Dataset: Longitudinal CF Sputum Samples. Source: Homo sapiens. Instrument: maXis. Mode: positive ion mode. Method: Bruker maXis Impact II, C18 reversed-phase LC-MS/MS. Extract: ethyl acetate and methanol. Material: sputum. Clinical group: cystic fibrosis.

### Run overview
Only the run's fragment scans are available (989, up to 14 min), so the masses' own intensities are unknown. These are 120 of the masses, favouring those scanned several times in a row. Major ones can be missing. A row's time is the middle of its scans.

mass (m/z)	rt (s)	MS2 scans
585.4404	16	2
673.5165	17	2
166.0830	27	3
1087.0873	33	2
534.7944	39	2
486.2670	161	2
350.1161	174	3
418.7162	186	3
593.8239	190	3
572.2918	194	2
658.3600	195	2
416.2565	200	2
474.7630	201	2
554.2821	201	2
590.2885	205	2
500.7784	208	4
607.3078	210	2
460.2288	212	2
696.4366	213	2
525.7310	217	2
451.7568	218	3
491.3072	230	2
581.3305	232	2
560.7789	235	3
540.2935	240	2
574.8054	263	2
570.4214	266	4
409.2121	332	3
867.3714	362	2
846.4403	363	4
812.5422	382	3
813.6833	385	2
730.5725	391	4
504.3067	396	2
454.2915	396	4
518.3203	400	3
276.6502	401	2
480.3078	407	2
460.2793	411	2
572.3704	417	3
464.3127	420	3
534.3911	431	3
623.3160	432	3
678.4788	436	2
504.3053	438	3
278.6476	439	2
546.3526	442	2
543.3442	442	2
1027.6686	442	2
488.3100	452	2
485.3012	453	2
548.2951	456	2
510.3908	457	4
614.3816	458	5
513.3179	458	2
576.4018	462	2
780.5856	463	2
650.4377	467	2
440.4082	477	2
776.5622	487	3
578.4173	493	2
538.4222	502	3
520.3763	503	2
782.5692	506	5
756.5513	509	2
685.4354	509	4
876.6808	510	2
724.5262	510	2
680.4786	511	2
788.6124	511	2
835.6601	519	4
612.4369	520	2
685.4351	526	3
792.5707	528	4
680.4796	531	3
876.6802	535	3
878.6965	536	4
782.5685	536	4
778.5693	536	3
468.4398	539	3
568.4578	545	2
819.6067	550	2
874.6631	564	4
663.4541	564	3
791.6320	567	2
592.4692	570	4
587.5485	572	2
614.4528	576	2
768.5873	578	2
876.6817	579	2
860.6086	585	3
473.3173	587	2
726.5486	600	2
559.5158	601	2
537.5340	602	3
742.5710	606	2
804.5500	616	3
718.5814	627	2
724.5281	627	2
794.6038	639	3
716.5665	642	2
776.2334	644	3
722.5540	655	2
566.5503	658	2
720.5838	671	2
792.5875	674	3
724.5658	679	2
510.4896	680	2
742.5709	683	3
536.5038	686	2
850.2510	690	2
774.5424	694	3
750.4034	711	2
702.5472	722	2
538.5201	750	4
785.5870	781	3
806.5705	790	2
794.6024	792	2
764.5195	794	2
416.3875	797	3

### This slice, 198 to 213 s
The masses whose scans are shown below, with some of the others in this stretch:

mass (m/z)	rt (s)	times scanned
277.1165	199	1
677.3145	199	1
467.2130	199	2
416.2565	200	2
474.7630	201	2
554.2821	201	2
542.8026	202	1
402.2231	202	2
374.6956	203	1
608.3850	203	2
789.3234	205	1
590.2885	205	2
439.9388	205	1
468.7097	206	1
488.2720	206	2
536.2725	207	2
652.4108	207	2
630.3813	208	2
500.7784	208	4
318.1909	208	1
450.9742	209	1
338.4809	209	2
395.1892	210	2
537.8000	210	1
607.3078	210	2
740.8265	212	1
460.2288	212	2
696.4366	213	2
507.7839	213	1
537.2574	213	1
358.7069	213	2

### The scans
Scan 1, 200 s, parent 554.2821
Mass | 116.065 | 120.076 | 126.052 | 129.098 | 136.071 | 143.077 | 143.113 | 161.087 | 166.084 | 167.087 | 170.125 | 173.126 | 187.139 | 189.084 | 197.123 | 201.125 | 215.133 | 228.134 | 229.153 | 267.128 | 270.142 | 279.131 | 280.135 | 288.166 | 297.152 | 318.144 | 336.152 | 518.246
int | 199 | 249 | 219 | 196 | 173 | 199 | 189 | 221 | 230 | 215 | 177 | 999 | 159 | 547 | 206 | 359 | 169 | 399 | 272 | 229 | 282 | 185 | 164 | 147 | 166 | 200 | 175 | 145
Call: Ion formula probably C25H40N5O9+. A better scan would help confirm this.
Fragment ions:
- 318.144 C16H20N3O4+
- 288.166 C11H22N5O4+
- 267.128 C8H19N4O6+
- 228.134 C10H18N3O3+
- 201.125 C12H15N3+•
- 197.123 C5H17N4O4+
- 166.084 C7H10N4O+•
- 136.071 C3H10N3O3+
- 126.052 C4H6N4O+•
- 120.076 C3H10N3O2+
Chance of each structure for C25H39N5O9 [M+H]+:
- CC(C)CC(NC(=O)C(NC(=O)C(Cc1ccc(O)cc1)NC(=O)C(N)CO)C(C)O)C(=O)NC(C)C(=O)O, p=0.04
- CC(C)C(NC(=O)C(NC(=O)C(N)CO)C(C)O)C(=O)NC(C(=O)NC(Cc1ccccc1)C(=O)O)C(C)O (in silico), p=0.04
- CC(C)CC(NC(=O)C(CO)NC(=O)C(N)Cc1ccccc1)C(=O)NC(CO)C(=O)NC(C(=O)O)C(C)O, p=0.03
- none of these, p=0.89

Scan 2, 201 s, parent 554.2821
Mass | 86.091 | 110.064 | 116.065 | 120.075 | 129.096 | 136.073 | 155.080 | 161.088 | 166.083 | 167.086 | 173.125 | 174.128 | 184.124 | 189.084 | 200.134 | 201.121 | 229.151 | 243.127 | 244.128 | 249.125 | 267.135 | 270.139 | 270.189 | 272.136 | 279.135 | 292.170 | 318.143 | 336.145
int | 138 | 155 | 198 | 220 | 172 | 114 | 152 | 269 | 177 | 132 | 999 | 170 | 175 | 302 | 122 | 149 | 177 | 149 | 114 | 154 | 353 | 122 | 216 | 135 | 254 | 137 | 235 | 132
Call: Ion formula probably C25H40N5O9+. A better scan would help confirm this.

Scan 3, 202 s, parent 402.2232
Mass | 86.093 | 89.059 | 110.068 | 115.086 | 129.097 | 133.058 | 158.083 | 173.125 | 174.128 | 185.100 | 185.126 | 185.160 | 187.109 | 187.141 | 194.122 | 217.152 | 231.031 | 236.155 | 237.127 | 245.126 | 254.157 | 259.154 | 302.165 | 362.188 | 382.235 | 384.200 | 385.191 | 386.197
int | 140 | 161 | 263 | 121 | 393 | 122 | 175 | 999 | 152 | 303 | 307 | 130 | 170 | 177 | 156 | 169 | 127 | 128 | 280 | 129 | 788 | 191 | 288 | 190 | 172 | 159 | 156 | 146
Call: Ion formula probably C18H32N3O7+. A better scan would help confirm this. Much of the strong signal is not assigned to this ion.

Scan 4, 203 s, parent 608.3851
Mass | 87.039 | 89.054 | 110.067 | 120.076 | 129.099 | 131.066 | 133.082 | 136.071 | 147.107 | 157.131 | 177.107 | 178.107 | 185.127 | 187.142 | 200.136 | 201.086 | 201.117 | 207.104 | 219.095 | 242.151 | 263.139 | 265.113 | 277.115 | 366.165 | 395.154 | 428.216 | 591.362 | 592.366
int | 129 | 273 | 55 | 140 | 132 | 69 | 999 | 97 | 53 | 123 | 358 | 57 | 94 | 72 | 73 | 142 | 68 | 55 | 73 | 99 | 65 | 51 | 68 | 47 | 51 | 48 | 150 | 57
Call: Ion formula probably C26H58NO14+. A better scan would help confirm this. Much of the strong signal is not assigned to this ion.

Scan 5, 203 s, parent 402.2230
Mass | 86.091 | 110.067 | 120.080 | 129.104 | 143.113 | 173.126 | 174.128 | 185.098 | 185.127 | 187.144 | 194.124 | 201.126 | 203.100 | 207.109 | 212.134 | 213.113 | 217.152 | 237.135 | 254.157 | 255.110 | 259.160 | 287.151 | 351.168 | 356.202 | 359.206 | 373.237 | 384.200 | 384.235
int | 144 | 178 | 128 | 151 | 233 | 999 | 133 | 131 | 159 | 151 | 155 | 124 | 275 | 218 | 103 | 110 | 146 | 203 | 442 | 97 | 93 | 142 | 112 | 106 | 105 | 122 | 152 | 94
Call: Ion formula probably C18H32N3O7+. A better scan would help confirm this.

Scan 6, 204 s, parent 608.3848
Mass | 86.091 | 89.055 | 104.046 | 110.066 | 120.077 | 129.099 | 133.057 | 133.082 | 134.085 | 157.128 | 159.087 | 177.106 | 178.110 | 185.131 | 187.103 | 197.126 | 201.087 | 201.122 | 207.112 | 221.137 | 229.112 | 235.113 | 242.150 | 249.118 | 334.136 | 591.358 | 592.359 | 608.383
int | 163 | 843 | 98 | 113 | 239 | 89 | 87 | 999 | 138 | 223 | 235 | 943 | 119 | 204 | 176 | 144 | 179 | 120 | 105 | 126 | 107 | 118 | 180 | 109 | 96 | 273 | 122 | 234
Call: Ion formula probably C26H58NO14+. A better scan would help confirm this. Much of the strong signal is not assigned to this ion.

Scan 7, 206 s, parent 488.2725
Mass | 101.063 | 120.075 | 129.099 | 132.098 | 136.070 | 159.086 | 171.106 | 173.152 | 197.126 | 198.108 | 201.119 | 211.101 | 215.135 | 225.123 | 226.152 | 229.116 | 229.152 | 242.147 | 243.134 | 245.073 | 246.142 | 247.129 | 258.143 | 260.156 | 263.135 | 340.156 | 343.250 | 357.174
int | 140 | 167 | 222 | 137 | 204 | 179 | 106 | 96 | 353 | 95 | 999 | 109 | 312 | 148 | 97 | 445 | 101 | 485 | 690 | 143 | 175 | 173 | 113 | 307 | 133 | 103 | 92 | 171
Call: Ion formula probably C21H38N5O8+. A better scan would help confirm this.

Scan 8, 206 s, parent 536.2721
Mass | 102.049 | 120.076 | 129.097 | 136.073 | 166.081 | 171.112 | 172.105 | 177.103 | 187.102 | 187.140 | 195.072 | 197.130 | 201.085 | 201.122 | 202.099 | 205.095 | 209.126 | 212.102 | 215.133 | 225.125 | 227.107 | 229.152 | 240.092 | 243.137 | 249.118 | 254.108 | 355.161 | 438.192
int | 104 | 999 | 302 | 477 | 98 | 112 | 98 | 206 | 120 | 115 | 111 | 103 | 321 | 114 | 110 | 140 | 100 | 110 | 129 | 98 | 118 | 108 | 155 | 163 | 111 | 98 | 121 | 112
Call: Ion formula probably C25H38N5O8+. A better scan would help confirm this.
Fragment ions:
- 355.161 C15H23N4O6+
- 254.108 C6H16N5O6+
- 249.118 C8H17N4O5+
- 243.137 C16H19O2+
- 240.092 C19H12+•
- 227.107 C15H15O2+
- 212.102 C9H14N3O3+
- 205.095 C9H11N5O+•
- 202.099 C13H14O2+•
- 201.085 C6H11N5O3+•
- 195.072 C4H11N4O5+
- 171.112 C8H15N2O2+
- 120.076 C3H10N3O2+

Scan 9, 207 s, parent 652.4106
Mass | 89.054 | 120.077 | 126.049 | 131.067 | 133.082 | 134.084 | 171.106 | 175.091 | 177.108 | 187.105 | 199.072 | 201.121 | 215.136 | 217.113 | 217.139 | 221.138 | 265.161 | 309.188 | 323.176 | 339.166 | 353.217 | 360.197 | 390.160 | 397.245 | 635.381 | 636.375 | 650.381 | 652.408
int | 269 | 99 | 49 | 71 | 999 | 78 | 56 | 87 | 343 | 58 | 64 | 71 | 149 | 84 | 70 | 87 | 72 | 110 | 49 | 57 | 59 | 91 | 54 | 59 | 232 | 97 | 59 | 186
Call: Ion formula C28H62NO15+; adduct and structure open. Much of the strong signal is not assigned to this ion.

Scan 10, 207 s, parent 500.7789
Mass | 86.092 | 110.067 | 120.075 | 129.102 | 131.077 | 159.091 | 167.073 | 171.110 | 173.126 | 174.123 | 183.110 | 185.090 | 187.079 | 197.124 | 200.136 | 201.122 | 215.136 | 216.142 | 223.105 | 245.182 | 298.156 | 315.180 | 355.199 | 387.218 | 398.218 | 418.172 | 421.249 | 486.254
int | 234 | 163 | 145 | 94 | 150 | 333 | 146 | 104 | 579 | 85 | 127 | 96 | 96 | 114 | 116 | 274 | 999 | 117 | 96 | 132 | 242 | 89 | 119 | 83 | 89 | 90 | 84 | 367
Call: Low-mass fragments fit 174.123 C7H16N3O2+, 159.091 C10H11N2+, 129.102 C6H13N2O+. Often a marker: 159.091 (tryptophan immonium); isomers are possible.

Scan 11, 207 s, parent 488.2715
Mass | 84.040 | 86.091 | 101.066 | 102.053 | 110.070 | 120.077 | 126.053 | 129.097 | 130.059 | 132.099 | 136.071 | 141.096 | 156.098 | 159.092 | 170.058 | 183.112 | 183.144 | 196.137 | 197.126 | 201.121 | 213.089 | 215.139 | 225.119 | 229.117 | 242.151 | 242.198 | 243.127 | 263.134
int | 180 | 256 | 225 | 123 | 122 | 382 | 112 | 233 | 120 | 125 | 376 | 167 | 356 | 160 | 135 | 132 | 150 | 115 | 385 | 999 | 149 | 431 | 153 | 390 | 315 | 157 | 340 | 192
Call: Likely formula C21H37N5O8 ([M+H]+, ion C21H38N5O8+). A better scan would help confirm this.
Fragment ions:
- 263.134 C9H19N4O5+
- 229.117 C10H17N2O4+
- 225.119 C6H17N4O5+
- 215.139 C10H19N2O3+
- 213.089 C12H11N3O+•
- 183.112 C9H15N2O2+
- 159.092 C10H11N2+
- 136.071 C3H10N3O3+
- 126.053 C4H6N4O+•
- 120.077 C3H10N3O2+

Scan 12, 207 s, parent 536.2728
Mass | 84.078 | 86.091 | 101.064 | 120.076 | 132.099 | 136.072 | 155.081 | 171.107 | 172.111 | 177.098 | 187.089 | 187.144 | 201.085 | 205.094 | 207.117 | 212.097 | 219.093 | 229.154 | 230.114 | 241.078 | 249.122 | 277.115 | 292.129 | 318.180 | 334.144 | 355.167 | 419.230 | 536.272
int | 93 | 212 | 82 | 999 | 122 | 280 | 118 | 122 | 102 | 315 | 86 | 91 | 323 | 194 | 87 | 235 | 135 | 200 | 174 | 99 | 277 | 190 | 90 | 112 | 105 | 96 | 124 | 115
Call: Ion formula probably C25H38N5O8+. A better scan would help confirm this.
Fragment ions:
- 536.272 C25H38N5O8+ (precursor)
- 318.180 C17H24N3O3+
- 292.129 C14H18N3O4+
- 249.122 C13H17N2O3+
- 241.078 C5H13N4O7+
- 229.154 C11H21N2O3+
- 207.117 C16H15+
- 201.085 C6H11N5O3+•
- 187.144 C9H19N2O2+
- 177.098 C5H13N4O3+
- 172.111 C12H14N+
- 155.081 C7H11N2O2+
- 136.072 C3H10N3O3+
- 120.076 C3H10N3O2+

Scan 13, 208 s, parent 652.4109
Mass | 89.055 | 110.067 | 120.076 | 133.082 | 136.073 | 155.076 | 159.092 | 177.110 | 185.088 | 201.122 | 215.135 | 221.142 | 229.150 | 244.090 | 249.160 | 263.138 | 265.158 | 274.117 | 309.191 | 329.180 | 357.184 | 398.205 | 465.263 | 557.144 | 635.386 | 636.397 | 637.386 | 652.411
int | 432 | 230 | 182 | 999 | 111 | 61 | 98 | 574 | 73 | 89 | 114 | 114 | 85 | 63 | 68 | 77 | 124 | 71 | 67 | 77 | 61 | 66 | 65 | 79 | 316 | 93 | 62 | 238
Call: Ion formula C28H62NO15+; adduct and structure open. A better scan would help confirm this. Much of the strong signal is not assigned to this ion.

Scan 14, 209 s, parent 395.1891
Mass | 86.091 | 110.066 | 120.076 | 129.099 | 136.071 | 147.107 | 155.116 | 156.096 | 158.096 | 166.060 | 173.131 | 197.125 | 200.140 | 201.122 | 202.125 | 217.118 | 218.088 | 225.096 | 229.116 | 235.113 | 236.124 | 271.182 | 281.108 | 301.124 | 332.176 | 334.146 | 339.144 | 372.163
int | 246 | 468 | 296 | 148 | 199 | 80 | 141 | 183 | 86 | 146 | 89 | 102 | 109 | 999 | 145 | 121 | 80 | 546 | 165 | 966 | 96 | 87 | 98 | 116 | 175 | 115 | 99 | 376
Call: Low-mass fragments fit 173.131 C13H17+, 158.096 C11H12N+.

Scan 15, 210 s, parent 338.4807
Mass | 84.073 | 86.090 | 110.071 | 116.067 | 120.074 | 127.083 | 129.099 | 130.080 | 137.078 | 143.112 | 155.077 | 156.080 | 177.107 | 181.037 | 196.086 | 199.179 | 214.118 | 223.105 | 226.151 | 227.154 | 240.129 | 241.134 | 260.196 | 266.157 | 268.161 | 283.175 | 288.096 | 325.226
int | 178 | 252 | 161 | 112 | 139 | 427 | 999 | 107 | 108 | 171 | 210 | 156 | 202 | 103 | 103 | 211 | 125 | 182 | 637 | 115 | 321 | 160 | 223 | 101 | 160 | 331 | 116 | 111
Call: Low-mass fragments fit 110.071 C5H8N3+. Often a marker: 110.071 (histidine immonium); isomers are possible.

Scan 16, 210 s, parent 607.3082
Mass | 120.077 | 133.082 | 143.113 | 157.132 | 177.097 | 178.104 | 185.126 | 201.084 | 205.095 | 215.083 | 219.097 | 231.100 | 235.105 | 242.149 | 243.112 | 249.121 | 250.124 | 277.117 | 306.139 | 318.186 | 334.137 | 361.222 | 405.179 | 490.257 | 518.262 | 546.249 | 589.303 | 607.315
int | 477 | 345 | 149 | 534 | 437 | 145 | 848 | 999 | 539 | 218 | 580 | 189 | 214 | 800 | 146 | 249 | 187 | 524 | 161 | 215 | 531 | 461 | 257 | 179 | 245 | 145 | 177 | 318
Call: Likely formula C28H42N6O9 ([M+H]+, ion C28H43N6O9+).
Fragment ions:
- 318.186 C22H24NO+
- 306.139 C10H20N5O6+
- 277.117 C14H17N2O4+
- 243.112 C14H15N2O2+
- 242.149 C11H20N3O3+
- 231.100 C12H13N3O2+•
- 177.097 C5H13N4O3+
- 120.077 C3H10N3O2+
Chance of each structure for C28H42N6O9 [M+H]+:
- CC(C)CC(NC(=O)C(C)N)C(=O)NCC(=O)NC(Cc1ccccc1)C(=O)NC(CCC(=O)O)C(=O)NC(C)C(=O)O (in silico), p=0.11
- none of these, p=0.89

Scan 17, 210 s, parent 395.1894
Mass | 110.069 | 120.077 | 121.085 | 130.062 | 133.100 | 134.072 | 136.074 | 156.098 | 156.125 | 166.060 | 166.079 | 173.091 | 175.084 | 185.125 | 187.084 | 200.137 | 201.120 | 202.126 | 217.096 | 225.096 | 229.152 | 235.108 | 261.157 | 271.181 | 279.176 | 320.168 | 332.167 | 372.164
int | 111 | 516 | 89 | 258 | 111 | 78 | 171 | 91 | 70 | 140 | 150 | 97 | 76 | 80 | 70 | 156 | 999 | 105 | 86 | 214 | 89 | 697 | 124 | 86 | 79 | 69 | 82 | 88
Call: Low-mass fragments fit 173.091 C7H13N2O3+, 133.100 C10H13+, 121.085 C5H13O3+.

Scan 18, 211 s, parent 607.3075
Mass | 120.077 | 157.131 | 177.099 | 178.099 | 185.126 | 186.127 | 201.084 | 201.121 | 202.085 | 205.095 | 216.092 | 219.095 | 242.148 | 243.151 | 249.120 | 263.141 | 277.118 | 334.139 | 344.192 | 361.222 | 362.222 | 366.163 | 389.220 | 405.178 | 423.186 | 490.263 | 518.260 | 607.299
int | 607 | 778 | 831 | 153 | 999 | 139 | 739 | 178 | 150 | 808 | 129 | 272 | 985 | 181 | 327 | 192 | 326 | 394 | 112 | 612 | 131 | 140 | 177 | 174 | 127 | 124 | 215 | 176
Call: Likely formula C28H42N6O9 ([M+H]+, ion C28H43N6O9+).
Fragment ions:
- 518.260 C25H36N5O7+ (loss of C3H7NO2)
- 490.263 C24H36N5O6+
- 423.186 C19H27N4O7+
- 405.178 C21H27NO7+•
- 389.220 C25H29N2O2+
- 362.222 C23H28N3O+
- 334.139 C16H20N3O5+
- 263.141 C19H19O+
- 242.148 C11H20N3O3+
- 216.092 C17H12+•
- 120.077 C3H10N3O2+
Chance of each structure for C28H42N6O9 [M+H]+:
- CC(C)CC(NC(=O)C(C)N)C(=O)NCC(=O)NC(Cc1ccccc1)C(=O)NC(CCC(=O)O)C(=O)NC(C)C(=O)O (in silico), p=0.11
- none of these, p=0.89

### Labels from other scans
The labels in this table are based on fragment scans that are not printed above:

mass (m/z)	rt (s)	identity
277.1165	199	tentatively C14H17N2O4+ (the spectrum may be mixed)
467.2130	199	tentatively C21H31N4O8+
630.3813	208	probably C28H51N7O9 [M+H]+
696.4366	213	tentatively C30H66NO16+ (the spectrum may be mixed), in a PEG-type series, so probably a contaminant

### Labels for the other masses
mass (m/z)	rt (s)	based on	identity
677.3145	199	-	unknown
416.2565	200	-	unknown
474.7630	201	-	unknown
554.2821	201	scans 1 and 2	tentatively C25H40N5O9+
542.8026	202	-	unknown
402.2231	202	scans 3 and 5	tentatively C18H32N3O7+ (the spectrum may be mixed)
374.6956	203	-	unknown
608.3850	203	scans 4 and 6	tentatively C26H58NO14+ (the spectrum may be mixed), in a PEG-type series, so probably a contaminant
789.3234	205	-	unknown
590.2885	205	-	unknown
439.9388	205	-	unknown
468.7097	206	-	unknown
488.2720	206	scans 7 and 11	probably C21H37N5O8 [M+H]+
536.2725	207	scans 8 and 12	tentatively C25H38N5O8+
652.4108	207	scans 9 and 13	probably C28H62NO15+ (the spectrum may be mixed), in a PEG-type series, so probably a contaminant
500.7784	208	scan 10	unknown
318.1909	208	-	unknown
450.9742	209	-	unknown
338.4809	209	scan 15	unknown
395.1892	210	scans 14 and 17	unknown
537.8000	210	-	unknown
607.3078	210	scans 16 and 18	probably C28H42N6O9 [M+H]+
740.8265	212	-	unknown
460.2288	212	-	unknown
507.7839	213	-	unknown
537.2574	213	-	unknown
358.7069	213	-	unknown